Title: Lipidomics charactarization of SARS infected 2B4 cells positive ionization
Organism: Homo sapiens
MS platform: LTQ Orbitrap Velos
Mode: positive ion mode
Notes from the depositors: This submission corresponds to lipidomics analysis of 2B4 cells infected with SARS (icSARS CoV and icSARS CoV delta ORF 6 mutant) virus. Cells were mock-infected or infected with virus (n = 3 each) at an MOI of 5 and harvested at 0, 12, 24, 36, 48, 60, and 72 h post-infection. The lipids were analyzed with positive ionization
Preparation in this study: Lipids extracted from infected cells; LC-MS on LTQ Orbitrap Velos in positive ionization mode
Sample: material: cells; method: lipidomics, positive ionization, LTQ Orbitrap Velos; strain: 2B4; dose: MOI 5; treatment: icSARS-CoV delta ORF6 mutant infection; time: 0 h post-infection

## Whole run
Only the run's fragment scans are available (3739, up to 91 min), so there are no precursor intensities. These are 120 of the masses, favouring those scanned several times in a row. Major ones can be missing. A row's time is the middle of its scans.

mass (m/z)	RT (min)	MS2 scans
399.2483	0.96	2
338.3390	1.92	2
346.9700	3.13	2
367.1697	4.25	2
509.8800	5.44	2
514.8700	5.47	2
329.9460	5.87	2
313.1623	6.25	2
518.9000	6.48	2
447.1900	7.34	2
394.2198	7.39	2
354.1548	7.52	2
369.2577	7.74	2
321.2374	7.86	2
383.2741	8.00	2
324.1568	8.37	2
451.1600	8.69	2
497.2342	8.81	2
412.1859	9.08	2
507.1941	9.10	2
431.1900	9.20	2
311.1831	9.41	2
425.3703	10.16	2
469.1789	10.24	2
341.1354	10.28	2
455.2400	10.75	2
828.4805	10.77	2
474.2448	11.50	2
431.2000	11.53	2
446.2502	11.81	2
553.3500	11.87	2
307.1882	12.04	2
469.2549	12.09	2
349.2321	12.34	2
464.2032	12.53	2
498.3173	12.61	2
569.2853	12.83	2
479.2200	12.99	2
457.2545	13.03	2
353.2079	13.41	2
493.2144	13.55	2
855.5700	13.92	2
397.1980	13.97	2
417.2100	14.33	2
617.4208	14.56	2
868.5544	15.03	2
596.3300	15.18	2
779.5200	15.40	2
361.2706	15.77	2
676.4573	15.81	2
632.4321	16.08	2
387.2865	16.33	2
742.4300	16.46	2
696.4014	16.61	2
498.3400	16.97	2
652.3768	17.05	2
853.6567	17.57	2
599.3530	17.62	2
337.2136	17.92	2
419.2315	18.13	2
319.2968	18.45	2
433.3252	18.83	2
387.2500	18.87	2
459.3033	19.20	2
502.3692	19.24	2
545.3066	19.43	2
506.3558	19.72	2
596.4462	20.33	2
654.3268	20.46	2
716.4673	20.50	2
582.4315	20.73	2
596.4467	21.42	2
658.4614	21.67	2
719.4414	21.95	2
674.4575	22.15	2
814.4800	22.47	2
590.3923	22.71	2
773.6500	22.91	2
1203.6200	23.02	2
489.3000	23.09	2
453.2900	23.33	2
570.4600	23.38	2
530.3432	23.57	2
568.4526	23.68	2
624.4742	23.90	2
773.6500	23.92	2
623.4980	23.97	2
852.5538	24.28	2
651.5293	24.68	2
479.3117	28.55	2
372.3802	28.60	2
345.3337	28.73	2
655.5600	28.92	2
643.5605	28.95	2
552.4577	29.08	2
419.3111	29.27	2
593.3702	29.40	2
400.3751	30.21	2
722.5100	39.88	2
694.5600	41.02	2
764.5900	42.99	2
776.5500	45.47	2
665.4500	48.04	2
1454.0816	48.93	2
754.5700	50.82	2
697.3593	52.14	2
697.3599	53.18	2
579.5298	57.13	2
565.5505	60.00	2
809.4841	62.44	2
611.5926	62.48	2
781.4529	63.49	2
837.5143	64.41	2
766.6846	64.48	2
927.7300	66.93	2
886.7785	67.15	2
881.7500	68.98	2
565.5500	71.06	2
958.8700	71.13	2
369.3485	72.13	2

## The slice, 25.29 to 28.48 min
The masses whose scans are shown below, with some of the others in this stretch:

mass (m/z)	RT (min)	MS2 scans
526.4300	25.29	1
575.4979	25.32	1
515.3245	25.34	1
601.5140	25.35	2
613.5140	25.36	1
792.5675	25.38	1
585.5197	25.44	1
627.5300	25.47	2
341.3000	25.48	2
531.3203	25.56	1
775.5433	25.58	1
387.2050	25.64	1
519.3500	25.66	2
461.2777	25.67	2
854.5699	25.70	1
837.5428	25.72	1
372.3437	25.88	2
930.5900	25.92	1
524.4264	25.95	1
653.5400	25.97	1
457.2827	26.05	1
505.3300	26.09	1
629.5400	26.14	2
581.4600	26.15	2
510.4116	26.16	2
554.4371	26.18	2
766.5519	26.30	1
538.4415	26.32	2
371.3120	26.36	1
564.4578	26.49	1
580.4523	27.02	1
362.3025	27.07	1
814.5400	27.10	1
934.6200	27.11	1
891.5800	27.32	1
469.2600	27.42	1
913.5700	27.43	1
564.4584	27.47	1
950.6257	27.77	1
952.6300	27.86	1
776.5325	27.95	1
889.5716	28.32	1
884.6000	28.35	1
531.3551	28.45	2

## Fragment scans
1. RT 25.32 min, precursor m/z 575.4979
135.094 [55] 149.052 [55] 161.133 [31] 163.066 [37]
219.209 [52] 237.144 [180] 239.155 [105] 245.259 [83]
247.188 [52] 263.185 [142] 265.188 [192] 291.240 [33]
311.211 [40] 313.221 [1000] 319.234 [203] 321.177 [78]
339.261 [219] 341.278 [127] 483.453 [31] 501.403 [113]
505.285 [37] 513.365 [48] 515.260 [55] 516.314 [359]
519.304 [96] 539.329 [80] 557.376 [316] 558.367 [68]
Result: Composition C37H67O4+; not identified further. This scan alone may not settle the call. Some main peaks are unassigned, so the spectrum may be mixed.

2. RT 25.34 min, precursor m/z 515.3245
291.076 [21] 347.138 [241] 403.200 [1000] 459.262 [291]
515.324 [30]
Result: Losses from the precursor: C4H8 to 459.262. Fragments: 459.262 C27H40O4P+, 403.200 C23H32O4P+. Likely formula C31H47O4P ([M+H]+, ion C31H48O4P+). Confidence 0.85.

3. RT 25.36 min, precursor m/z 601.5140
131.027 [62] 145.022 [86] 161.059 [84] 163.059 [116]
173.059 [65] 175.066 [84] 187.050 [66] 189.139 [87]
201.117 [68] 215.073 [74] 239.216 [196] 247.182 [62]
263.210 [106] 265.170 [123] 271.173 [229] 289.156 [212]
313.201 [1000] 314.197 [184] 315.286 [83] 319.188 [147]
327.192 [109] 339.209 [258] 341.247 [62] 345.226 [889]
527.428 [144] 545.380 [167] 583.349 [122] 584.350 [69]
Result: Composition C39H69O4+; not identified further. This scan alone may not settle the call. Some main peaks are unassigned, so the spectrum may be mixed.

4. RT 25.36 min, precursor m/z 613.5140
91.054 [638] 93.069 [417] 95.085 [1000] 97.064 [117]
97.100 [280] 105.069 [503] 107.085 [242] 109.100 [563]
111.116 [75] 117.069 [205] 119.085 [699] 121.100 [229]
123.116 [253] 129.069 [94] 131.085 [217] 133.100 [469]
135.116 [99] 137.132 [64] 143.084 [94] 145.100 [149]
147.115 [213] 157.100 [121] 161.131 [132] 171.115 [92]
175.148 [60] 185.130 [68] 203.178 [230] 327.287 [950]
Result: Tentative composition C40H69O4+.

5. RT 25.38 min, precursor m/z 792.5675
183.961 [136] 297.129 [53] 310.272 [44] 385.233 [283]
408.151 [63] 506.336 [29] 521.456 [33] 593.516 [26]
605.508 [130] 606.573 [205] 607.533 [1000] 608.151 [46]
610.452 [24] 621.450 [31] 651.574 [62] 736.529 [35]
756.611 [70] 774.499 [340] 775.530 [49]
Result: Composition C42H83NO10P+; not identified further. This scan alone may not settle the call.

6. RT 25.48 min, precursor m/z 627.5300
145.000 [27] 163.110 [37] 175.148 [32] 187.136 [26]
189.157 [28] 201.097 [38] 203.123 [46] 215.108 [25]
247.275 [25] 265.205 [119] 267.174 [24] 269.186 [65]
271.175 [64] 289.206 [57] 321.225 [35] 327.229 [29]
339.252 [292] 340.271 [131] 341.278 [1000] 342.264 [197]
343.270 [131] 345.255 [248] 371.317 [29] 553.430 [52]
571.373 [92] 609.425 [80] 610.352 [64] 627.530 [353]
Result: Composition C41H71O4+; not identified further. This scan alone may not settle the call. Some main peaks are unassigned, so the spectrum may be mixed.

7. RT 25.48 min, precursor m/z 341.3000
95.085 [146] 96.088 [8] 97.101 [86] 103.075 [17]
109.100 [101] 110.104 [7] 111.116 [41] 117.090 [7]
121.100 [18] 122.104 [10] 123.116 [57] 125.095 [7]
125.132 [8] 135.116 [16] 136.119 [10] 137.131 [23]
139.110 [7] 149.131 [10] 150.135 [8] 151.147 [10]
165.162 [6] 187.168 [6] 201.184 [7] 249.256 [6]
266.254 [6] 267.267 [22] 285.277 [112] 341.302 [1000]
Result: Fragments: 285.277 C18H37O2+, 95.085 C7H11+. Likely formula C21H40O3 ([M+H]+, ion C21H41O3+). Confidence 0.71.

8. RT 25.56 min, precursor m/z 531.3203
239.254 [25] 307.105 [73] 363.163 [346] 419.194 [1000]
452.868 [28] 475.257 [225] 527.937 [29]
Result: Fragment formulas: 475.257 C27H40O5P+, 419.194 C23H32O5P+. Tentative composition C31H48O5P+. Confidence 0.62.

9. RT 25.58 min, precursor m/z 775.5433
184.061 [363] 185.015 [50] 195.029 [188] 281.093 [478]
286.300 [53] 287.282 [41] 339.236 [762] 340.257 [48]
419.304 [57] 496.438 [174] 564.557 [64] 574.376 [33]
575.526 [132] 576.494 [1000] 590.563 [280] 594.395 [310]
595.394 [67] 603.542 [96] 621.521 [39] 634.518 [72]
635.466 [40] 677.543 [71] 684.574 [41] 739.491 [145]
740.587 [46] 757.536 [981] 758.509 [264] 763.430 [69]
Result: Tentative composition C42H80O10P+. This scan alone may not settle the call.

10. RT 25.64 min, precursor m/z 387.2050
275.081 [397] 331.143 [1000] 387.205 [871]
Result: Losses from the precursor: C4H8 to 331.143. Likely formula C24H31ClO2 ([M+H]+, ion C24H32ClO2+). This scan alone may not settle the call. Confidence 0.70.
Chance of each structure for C24H31ClO2 [M+H]+: CC(C)(C)C1=CC(=C2C=C(C(C)(C)C)C(=O)C(C(C)(C)C)=C2)C=C(Cl)C1=O (31%); something else (69%)

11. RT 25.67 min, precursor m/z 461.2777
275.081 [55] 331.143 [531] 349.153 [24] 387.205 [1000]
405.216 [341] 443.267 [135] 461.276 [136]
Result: Losses from the precursor: H2O to 443.267, C4H8 to 405.216. Ranked ion formulas (unconfirmed): C27H42O4P+ 0.60.

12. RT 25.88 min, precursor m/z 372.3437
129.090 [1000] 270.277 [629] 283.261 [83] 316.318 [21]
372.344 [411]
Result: Composition C22H46NO3+; not identified further. This scan alone may not settle the call. Confidence 0.92.

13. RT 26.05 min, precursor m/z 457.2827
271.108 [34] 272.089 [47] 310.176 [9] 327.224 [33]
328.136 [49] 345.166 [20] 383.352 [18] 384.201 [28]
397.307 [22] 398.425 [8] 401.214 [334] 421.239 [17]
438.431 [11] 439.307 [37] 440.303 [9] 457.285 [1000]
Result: Tentative composition C28H42O3P+. Another ion of the same compound would help confirm this.

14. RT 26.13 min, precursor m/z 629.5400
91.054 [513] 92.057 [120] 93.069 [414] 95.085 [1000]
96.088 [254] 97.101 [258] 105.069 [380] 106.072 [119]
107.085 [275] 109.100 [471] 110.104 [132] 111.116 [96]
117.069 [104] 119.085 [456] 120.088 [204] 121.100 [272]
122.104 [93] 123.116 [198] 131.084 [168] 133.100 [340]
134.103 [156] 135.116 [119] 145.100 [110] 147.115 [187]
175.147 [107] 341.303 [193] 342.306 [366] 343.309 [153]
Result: Small ions: 119.085 C9H11+, 109.100 C8H13+, 95.085 C7H11+, 93.069 C7H9+, 91.054 C7H7+. Often a marker: 91.054 (benzyl or tropylium); isomers are possible. Ranked ion formulas (unconfirmed): C36H73N2O6+ 0.36.

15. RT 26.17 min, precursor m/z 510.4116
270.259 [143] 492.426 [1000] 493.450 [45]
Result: Composition C30H56NO5+; not identified further. This scan alone may not settle the call. Some main peaks are unassigned, so the spectrum may be mixed.

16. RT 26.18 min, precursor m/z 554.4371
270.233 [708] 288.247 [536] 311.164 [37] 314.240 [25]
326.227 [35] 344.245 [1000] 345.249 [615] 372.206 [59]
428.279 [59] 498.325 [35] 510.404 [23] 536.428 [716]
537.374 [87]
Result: Losses from the precursor: H2O to 536.428. Tentative composition C32H60NO6+. This scan alone may not settle the call. Confidence 0.81.

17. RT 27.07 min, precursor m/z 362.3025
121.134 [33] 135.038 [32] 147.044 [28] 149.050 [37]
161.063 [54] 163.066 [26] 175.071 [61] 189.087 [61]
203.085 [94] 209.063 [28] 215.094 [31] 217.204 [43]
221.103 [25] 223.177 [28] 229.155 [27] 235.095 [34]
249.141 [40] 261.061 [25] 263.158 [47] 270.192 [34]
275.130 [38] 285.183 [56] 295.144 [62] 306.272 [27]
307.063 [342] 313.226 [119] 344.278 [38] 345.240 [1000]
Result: Tentative composition C23H40NO2+. Some main peaks are unassigned, so the spectrum may be mixed.

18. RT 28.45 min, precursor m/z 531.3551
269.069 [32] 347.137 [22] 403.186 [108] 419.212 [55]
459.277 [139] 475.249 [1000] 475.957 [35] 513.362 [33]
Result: Tentative composition C32H52O4P+. This scan alone may not settle the call. Some main peaks are unassigned, so the spectrum may be mixed.

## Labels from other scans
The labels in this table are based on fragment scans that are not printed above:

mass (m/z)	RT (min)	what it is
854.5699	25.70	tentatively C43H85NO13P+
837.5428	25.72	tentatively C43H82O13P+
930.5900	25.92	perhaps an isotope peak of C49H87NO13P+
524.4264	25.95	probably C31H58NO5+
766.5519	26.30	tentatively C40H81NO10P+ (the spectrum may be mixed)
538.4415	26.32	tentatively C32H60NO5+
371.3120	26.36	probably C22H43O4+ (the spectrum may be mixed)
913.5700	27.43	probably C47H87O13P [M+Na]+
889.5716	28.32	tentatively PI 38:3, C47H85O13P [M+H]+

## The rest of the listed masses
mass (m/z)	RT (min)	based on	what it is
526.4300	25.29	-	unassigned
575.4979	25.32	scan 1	probably C37H67O4+ (the spectrum may be mixed)
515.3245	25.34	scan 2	probably C31H47O4P [M+H]+
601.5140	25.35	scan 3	probably C39H69O4+ (the spectrum may be mixed)
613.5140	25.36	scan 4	tentatively C40H69O4+
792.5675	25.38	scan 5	probably C42H83NO10P+
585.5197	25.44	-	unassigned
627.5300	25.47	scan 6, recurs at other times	probably C41H71O4+ (the spectrum may be mixed) (perhaps background, or a peak's tail)
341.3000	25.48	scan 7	probably C21H40O3 [M+H]+
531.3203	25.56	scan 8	tentatively C31H48O5P+
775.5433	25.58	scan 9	tentatively C42H80O10P+
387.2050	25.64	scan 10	probably C24H31ClO2 [M+H]+
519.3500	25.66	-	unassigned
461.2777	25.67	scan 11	unassigned
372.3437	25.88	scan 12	probably C22H46NO3+
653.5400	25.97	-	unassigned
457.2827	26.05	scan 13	tentatively C28H42O3P+
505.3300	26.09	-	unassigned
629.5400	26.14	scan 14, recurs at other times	unassigned (perhaps background, or a peak's tail)
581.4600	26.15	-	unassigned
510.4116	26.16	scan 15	probably C30H56NO5+ (the spectrum may be mixed)
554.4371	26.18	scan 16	tentatively C32H60NO6+
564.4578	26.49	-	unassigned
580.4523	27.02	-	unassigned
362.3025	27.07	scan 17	tentatively C23H40NO2+ (the spectrum may be mixed)
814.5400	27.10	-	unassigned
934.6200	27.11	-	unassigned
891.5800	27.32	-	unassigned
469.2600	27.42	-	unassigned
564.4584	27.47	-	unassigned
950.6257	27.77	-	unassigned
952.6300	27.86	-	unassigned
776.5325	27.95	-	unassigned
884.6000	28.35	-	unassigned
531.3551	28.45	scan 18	tentatively C32H52O4P+ (the spectrum may be mixed)